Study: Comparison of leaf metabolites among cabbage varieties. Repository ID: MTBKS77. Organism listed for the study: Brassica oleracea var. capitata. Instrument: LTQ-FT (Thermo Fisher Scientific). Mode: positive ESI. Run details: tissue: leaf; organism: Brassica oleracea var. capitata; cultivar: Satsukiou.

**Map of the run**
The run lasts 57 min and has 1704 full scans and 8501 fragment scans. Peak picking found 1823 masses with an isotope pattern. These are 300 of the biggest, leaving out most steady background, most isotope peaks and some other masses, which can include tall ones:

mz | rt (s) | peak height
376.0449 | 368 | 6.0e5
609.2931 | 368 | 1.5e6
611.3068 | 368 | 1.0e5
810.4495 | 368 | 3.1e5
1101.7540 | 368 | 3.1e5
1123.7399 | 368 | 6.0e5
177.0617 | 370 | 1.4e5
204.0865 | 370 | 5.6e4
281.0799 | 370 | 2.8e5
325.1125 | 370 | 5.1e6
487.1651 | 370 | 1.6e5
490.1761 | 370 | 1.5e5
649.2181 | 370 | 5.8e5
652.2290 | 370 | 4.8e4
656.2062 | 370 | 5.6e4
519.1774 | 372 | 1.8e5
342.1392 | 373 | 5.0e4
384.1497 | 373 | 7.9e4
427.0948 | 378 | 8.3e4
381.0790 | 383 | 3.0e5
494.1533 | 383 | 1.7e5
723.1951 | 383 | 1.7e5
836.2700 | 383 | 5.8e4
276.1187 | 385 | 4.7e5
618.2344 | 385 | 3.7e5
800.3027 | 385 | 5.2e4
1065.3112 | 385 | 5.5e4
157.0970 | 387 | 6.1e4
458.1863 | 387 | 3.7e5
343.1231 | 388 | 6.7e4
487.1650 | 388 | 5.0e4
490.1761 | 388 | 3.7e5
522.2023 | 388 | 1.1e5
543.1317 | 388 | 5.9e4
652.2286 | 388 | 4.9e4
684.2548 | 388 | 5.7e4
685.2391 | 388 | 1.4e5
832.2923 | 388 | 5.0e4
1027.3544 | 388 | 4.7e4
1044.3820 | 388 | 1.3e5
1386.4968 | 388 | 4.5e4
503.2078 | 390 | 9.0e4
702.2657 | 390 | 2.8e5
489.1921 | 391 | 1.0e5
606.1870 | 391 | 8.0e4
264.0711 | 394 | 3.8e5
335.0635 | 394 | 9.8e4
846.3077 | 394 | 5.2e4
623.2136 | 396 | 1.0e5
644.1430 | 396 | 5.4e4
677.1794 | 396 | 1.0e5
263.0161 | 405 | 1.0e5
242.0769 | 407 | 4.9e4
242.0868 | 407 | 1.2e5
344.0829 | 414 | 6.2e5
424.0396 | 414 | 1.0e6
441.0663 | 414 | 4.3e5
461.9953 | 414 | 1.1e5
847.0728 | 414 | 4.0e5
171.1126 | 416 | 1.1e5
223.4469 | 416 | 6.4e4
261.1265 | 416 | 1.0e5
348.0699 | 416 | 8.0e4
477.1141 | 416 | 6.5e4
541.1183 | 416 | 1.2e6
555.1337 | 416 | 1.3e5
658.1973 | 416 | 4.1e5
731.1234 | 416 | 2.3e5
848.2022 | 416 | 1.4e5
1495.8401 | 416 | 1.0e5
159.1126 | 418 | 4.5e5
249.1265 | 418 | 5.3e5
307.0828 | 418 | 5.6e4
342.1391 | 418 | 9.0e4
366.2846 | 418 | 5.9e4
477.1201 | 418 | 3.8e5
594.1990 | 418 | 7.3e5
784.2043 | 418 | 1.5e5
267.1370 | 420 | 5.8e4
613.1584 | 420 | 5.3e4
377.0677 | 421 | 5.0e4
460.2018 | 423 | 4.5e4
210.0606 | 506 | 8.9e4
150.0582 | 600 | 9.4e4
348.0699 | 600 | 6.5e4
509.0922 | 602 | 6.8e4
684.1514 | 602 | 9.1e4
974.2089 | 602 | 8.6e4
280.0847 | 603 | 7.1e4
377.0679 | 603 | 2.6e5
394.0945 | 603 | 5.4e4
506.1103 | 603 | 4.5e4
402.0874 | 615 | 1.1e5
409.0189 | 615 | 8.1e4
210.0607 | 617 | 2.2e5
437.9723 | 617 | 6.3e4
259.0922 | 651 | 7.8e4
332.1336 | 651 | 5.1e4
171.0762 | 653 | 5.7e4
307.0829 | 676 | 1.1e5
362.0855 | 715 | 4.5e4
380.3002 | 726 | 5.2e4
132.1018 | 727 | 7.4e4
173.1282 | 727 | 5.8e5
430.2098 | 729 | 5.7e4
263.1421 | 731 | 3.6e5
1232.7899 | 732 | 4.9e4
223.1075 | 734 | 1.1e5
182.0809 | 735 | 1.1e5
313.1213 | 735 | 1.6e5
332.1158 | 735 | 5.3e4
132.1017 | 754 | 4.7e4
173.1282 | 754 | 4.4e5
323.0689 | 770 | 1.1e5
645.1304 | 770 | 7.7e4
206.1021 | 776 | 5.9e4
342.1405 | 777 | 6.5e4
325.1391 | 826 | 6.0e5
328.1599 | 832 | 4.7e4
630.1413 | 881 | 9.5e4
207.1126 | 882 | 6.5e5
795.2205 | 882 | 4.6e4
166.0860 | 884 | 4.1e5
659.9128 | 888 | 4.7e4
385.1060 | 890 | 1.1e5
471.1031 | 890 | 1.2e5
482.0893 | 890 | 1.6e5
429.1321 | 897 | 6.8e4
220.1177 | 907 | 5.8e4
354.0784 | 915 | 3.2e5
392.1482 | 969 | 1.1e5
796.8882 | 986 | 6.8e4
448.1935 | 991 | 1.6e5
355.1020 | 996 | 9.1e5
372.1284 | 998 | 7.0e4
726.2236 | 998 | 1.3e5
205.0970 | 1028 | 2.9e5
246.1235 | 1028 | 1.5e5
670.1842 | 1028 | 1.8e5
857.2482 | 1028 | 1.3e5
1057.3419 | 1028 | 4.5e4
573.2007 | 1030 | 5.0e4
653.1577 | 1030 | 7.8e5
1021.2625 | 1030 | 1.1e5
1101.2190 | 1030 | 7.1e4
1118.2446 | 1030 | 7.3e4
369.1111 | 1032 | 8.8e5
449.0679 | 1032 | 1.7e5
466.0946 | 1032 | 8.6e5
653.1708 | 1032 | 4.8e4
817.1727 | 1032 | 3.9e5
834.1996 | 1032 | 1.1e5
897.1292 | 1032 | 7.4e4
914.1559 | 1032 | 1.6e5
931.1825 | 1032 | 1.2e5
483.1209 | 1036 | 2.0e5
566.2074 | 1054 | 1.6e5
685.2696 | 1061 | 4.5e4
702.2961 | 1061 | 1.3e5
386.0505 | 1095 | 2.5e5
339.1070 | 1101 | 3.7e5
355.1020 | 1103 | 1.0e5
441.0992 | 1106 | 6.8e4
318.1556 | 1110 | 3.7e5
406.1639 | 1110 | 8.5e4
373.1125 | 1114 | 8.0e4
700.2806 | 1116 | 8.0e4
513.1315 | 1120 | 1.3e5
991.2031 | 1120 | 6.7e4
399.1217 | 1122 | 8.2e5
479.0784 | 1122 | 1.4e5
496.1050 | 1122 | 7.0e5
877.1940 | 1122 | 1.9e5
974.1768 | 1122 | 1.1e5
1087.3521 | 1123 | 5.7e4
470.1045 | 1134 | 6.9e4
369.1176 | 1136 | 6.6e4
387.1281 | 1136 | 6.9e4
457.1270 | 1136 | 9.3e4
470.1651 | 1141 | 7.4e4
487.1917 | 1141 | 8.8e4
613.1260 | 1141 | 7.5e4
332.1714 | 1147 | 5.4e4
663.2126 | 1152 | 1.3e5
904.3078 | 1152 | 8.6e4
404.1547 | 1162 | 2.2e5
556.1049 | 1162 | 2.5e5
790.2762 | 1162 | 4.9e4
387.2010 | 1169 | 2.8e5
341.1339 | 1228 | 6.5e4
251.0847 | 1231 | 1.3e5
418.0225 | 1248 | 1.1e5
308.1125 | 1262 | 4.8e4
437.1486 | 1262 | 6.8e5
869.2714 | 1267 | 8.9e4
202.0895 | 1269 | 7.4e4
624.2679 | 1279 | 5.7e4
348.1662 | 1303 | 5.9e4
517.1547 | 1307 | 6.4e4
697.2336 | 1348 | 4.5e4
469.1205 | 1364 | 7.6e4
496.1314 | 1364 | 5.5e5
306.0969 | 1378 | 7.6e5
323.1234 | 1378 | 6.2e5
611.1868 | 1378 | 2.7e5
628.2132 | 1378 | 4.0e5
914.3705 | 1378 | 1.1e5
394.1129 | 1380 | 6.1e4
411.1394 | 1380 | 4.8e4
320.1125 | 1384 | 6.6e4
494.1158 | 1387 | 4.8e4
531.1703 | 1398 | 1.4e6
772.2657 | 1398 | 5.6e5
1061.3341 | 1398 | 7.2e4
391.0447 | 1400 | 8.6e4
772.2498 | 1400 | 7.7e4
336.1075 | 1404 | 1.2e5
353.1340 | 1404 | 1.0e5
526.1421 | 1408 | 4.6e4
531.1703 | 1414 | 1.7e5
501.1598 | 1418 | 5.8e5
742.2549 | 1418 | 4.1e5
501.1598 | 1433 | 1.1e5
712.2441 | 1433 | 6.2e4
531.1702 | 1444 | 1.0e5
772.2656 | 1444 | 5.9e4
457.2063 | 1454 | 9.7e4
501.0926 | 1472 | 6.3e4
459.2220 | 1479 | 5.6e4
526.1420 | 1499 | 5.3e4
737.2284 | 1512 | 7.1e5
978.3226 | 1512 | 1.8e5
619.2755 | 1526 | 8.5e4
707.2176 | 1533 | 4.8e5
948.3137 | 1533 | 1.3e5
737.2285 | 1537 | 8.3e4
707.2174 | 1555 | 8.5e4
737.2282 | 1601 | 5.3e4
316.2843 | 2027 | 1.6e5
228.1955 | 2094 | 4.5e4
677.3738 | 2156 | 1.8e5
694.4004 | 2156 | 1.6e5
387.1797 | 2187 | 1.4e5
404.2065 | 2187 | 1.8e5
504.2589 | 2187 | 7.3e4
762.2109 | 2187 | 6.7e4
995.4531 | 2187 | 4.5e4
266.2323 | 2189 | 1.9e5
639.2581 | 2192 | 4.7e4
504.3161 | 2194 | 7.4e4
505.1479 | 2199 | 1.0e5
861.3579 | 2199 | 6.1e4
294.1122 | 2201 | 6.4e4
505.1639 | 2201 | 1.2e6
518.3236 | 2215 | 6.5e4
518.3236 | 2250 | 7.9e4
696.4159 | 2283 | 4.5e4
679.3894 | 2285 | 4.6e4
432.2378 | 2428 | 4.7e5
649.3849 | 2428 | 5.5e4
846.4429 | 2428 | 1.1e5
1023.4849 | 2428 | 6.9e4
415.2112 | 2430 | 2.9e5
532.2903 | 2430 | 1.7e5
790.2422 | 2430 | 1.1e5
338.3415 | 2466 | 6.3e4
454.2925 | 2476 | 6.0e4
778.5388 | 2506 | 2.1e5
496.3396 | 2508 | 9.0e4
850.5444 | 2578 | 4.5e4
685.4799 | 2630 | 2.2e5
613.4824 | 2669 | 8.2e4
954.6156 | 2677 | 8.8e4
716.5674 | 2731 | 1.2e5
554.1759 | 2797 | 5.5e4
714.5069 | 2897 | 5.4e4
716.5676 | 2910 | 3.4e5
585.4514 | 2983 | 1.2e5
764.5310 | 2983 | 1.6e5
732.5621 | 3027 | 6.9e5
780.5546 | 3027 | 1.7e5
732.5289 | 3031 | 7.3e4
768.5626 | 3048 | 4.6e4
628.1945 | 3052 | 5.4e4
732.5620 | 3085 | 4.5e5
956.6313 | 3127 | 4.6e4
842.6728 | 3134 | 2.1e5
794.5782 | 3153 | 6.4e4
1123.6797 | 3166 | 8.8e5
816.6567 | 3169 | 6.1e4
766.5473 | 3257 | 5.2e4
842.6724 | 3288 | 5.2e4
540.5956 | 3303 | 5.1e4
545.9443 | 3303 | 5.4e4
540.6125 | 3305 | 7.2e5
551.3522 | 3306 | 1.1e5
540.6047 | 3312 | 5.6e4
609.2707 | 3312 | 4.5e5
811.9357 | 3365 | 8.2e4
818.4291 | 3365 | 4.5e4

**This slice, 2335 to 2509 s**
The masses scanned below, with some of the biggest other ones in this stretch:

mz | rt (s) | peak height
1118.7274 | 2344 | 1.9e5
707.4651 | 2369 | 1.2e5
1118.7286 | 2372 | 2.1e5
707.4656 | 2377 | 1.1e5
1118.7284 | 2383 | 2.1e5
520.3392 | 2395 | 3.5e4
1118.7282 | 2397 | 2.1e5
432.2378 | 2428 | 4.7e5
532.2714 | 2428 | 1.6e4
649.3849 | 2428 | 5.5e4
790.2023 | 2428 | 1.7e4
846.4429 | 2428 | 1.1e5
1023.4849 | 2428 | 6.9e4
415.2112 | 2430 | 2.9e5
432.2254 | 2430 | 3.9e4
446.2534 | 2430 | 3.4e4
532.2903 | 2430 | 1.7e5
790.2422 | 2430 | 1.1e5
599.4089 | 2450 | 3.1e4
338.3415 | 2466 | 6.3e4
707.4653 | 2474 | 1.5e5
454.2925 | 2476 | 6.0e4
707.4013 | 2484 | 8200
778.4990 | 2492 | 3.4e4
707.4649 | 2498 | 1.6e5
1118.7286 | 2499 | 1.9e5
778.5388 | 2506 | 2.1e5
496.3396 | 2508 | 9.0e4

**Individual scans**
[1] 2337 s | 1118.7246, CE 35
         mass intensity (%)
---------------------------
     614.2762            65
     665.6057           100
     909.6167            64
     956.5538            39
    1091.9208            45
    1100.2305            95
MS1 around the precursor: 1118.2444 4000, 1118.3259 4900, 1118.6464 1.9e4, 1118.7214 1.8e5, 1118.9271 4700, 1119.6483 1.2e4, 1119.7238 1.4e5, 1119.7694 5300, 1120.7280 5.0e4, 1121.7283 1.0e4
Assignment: Best ion formula, uncertain: C60H96N9O11+. Another ion of the same compound would help confirm this. Much of the strong signal is not assigned to this ion.

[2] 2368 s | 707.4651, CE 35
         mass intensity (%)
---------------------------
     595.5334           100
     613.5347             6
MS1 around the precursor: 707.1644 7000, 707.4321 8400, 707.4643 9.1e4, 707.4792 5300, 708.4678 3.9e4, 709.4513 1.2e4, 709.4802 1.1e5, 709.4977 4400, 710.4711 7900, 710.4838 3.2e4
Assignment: Best ion formula, uncertain: C38H69NaO8P+. Another ion of the same compound would help confirm this. Much of the strong signal is not assigned to this ion.

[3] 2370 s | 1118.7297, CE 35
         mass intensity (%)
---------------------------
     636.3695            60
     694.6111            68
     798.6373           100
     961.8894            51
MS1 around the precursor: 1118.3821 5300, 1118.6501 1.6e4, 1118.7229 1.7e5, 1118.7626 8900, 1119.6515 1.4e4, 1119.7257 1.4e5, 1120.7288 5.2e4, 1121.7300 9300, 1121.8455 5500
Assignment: Tentatively Aureobasidin A, CCC(C)C1NC(=O)C2CCCN2C(=O)C(Cc2ccccc2)N(C)C(=O)C(Cc2ccccc2)NC(=O)C(C(C)C)N(C)C(=O)C(C(C)CC)OC(=O)C(C(C)(C)O)N(C)C(=O)C(CC(C)C)NC(=O)C(C(C)C)N(C)C1=O or a related isomer (C60H92N8O11, [M+NH4]+). Another ion of the same compound would help confirm this. Estimated probability 0.51.

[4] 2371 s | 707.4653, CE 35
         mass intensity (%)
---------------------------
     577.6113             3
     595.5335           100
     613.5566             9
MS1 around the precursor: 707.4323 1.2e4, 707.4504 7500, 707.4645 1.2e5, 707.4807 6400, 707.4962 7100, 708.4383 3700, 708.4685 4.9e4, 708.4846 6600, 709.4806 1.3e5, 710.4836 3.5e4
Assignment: Best ion formula, uncertain: C38H69NaO8P+. Another ion of the same compound would help confirm this. Much of the strong signal is not assigned to this ion.

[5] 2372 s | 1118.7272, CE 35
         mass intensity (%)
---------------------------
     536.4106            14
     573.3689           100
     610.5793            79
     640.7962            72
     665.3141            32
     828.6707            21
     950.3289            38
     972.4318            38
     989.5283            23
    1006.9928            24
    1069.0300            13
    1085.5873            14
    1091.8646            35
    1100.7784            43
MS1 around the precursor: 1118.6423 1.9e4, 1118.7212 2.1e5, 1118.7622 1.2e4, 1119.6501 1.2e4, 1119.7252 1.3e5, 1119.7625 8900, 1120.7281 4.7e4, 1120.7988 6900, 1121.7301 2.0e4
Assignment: Best ion formula, uncertain: C60H96N9O11+. Another ion of the same compound would help confirm this. Much of the strong signal is not assigned to this ion.

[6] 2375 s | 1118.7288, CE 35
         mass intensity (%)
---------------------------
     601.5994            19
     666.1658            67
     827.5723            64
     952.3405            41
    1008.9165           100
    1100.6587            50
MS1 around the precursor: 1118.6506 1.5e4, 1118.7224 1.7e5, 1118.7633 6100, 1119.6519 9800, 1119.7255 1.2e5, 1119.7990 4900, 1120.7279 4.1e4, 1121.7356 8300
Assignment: Best ion formula, uncertain: C60H96N9O11+. Another ion of the same compound would help confirm this. Much of the strong signal is not assigned to this ion.

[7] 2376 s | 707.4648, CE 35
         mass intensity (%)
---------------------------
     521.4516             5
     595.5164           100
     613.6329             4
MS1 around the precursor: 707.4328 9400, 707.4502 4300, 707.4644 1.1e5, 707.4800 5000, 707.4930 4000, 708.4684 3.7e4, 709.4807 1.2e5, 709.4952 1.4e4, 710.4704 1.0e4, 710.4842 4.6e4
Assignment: Best ion formula, uncertain: C38H69NaO8P+. Another ion of the same compound would help confirm this. Much of the strong signal is not assigned to this ion.

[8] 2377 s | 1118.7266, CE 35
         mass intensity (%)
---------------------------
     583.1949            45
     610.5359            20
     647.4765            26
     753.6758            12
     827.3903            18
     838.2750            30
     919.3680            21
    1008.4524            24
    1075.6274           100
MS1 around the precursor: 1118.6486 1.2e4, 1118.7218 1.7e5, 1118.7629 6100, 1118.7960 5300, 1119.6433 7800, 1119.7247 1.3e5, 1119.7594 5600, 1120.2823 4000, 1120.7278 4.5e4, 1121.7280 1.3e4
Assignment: Best ion formula, uncertain: C60H96N9O11+. Another ion of the same compound would help confirm this. Much of the strong signal is not assigned to this ion.

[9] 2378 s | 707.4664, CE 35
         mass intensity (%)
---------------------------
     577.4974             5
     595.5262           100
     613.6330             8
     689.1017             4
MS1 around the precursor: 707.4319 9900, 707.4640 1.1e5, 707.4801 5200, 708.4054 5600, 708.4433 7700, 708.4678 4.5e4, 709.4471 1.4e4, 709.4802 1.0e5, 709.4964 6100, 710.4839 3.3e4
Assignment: Best ion formula, uncertain: C38H69NaO8P+. Another ion of the same compound would help confirm this. Much of the strong signal is not assigned to this ion.

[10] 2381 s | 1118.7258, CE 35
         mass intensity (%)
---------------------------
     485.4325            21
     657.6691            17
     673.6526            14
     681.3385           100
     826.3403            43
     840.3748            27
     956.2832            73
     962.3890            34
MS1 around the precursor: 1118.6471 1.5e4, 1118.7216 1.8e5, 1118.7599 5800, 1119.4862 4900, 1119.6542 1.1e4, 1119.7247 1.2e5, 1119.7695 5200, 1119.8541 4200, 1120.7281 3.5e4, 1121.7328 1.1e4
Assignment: Best ion formula, uncertain: C60H96N9O11+. Another ion of the same compound would help confirm this. Much of the strong signal is not assigned to this ion.

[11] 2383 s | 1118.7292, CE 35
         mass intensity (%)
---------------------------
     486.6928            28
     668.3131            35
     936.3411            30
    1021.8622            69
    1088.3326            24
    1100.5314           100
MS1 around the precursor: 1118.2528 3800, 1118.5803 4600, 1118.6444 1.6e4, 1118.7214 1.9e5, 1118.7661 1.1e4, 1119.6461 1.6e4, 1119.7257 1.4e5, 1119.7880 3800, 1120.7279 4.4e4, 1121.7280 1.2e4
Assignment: Best ion formula, uncertain: C60H96N9O11+. Another ion of the same compound would help confirm this. Much of the strong signal is not assigned to this ion.

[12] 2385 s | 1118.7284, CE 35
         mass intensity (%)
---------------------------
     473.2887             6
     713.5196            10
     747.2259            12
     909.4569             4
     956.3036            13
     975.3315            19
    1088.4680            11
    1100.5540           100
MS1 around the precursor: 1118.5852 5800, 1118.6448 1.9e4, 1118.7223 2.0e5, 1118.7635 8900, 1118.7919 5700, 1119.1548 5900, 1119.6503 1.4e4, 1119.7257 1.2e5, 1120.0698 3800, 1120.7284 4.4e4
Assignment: Best ion formula, uncertain: C60H96N9O11+. Another ion of the same compound would help confirm this. Much of the strong signal is not assigned to this ion.

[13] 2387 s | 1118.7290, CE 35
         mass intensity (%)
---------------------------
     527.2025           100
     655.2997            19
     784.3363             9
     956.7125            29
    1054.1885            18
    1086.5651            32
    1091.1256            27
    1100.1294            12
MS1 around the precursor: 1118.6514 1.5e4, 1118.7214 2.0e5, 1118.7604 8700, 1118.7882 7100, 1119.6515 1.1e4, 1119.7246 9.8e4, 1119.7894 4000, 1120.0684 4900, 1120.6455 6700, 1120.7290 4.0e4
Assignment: Best ion formula, uncertain: C60H96N9O11+. Another ion of the same compound would help confirm this. Much of the strong signal is not assigned to this ion.

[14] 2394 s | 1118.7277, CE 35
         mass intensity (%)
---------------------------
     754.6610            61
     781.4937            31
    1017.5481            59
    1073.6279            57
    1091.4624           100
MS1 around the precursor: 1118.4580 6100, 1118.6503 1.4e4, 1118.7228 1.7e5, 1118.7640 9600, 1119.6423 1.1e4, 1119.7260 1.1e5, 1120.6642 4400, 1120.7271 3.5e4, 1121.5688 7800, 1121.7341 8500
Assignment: Best ion formula, uncertain: C60H96N9O11+. Another ion of the same compound would help confirm this. Much of the strong signal is not assigned to this ion.

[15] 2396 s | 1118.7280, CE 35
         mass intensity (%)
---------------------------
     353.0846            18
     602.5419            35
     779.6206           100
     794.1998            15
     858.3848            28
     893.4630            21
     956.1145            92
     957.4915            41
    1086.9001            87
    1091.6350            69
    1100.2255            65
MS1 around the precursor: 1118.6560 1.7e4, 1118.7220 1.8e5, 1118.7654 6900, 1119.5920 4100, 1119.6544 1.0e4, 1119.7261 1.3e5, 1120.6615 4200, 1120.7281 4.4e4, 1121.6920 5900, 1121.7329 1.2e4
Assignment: Best ion formula, uncertain: C60H96N9O11+. Another ion of the same compound would help confirm this. Much of the strong signal is not assigned to this ion.

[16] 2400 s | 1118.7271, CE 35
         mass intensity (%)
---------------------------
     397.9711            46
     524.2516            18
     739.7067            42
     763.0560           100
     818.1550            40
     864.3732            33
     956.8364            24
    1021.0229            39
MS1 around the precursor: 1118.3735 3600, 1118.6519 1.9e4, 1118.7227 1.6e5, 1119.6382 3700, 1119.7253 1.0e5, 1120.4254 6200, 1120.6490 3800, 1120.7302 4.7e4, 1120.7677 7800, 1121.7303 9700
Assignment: Best ion formula, uncertain: C60H96N9O11+. Another ion of the same compound would help confirm this. Much of the strong signal is not assigned to this ion.

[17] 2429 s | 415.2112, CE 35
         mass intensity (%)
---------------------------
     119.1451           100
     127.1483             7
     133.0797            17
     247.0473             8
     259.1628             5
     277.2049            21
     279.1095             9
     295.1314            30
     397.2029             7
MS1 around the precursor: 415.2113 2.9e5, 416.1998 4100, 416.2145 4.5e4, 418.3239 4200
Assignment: Best ion formula, uncertain: C24H31O6+. Another ion of the same compound would help confirm this. Much of the strong signal is not assigned to this ion.

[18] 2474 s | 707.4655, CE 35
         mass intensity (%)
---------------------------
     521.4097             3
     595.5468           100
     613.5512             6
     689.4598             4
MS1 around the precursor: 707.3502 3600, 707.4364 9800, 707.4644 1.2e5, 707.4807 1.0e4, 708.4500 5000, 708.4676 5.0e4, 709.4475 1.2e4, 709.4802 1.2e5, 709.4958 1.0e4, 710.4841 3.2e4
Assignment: Best ion formula, uncertain: C38H69NaO8P+. Another ion of the same compound would help confirm this. Much of the strong signal is not assigned to this ion.

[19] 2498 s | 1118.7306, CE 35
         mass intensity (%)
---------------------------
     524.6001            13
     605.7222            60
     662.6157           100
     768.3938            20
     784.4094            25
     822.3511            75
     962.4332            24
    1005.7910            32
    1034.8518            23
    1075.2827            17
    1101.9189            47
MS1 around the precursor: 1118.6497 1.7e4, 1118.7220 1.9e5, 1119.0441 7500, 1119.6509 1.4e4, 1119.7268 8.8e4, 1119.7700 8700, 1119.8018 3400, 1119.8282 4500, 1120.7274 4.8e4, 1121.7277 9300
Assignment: Best ion formula, uncertain: C60H96N9O11+. Another ion of the same compound would help confirm this. Much of the strong signal is not assigned to this ion.

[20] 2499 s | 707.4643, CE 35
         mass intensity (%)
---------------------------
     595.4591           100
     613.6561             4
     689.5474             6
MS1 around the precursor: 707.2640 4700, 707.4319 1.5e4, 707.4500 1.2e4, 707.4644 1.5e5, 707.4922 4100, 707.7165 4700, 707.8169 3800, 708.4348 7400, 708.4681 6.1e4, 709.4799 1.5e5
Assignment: Best ion formula, uncertain: C38H69NaO8P+. Another ion of the same compound would help confirm this.

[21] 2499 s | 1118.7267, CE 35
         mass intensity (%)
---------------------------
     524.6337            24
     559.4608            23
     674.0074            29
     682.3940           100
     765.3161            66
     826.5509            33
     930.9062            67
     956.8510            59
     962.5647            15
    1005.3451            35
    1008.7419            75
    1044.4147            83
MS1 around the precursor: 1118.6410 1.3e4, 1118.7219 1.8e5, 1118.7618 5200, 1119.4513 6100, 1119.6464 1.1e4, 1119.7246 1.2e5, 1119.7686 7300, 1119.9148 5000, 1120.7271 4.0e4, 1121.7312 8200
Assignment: Best ion formula, uncertain: C60H96N9O11+. Another ion of the same compound would help confirm this. Much of the strong signal is not assigned to this ion.

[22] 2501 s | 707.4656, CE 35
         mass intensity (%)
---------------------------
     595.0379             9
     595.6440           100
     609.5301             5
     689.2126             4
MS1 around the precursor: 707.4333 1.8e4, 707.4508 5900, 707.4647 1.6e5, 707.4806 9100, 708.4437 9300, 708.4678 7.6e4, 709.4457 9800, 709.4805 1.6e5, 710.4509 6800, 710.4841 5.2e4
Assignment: Best ion formula, uncertain: C38H69NaO8P+. Another ion of the same compound would help confirm this. Much of the strong signal is not assigned to this ion.

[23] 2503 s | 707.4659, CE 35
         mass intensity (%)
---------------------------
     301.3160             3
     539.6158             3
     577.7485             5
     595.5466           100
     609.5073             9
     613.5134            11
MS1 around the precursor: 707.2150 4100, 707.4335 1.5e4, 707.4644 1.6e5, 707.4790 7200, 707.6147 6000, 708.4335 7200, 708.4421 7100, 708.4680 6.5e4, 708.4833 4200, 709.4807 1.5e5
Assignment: Best ion formula, uncertain: C38H69NaO8P+. Another ion of the same compound would help confirm this. Much of the strong signal is not assigned to this ion.

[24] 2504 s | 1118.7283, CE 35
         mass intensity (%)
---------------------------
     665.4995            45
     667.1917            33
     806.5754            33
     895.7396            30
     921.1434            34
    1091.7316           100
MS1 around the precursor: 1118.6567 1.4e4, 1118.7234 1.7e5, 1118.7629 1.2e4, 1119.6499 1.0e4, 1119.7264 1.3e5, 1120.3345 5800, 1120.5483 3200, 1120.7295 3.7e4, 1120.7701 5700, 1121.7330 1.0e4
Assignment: Best ion formula, uncertain: C60H96N9O11+. Another ion of the same compound would help confirm this.

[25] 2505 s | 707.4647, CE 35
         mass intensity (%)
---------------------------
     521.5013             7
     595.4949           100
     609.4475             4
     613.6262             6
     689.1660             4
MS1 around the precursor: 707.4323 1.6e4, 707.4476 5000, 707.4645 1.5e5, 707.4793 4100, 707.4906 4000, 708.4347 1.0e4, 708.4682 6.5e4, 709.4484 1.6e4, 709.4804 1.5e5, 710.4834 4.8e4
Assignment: Best ion formula, uncertain: C38H69NaO8P+. Another ion of the same compound would help confirm this.

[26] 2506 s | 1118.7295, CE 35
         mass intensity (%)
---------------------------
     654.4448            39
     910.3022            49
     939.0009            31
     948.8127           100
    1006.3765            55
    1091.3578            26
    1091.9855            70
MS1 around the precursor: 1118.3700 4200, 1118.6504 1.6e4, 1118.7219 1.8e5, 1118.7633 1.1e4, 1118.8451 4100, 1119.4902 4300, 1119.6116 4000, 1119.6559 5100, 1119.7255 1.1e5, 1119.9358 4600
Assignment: Best ion formula, uncertain: C60H96N9O11+. Another ion of the same compound would help confirm this. Much of the strong signal is not assigned to this ion.

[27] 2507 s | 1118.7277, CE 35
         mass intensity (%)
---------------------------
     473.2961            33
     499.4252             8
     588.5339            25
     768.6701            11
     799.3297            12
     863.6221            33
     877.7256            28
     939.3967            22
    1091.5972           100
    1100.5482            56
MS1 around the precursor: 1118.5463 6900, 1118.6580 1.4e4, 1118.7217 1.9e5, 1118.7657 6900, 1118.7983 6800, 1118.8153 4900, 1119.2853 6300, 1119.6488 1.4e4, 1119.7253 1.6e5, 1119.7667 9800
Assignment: Best ion formula, uncertain: C60H96N9O11+. Another ion of the same compound would help confirm this. Much of the strong signal is not assigned to this ion.

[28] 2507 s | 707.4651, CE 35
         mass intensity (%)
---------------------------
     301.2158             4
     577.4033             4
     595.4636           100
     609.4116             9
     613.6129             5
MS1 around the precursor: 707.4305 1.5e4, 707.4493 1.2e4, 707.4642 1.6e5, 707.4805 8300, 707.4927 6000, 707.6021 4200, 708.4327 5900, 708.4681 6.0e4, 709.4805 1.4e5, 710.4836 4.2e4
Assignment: A weak lead: PA 35:3, C38H69O8P, [M+Na]+. Another ion of the same compound would help confirm this. Estimated probability 0.66.

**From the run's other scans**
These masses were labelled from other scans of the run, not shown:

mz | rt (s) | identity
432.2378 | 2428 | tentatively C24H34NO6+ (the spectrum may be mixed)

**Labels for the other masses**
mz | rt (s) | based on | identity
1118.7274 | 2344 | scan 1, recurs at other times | tentatively C60H96N9O11+ (the spectrum may be mixed) (perhaps background, or a peak's tail)
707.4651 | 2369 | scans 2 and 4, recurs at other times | tentatively C38H69NaO8P+ (the spectrum may be mixed) (perhaps background, or a peak's tail)
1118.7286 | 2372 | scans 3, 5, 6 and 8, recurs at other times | tentatively Aureobasidin A or an isomer, C60H92N8O11 [M+NH4]+ (perhaps background, or a peak's tail)
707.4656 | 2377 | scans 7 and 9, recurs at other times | tentatively C38H69NaO8P+ (the spectrum may be mixed) (perhaps background, or a peak's tail)
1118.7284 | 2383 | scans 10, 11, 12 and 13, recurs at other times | tentatively C60H96N9O11+ (the spectrum may be mixed) (perhaps background, or a peak's tail)
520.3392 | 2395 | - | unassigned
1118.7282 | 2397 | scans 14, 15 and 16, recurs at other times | tentatively C60H96N9O11+ (the spectrum may be mixed) (perhaps background, or a peak's tail)
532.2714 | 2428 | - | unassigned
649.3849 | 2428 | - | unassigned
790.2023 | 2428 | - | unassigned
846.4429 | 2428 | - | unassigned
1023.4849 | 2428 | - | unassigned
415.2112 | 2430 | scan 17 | tentatively C24H31O6+ (the spectrum may be mixed)
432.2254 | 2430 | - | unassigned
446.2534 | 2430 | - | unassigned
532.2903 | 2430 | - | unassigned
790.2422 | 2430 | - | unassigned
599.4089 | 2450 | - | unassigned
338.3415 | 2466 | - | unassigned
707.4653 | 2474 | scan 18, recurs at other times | tentatively C38H69NaO8P+ (the spectrum may be mixed) (perhaps background, or a peak's tail)
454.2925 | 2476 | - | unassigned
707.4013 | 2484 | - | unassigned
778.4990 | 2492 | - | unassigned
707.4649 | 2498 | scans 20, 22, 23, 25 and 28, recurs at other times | tentatively PA 35:3, C38H69O8P [M+Na]+ (perhaps background, or a peak's tail)
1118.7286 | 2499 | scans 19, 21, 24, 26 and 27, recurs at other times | tentatively C60H96N9O11+ (the spectrum may be mixed) (perhaps background, or a peak's tail)
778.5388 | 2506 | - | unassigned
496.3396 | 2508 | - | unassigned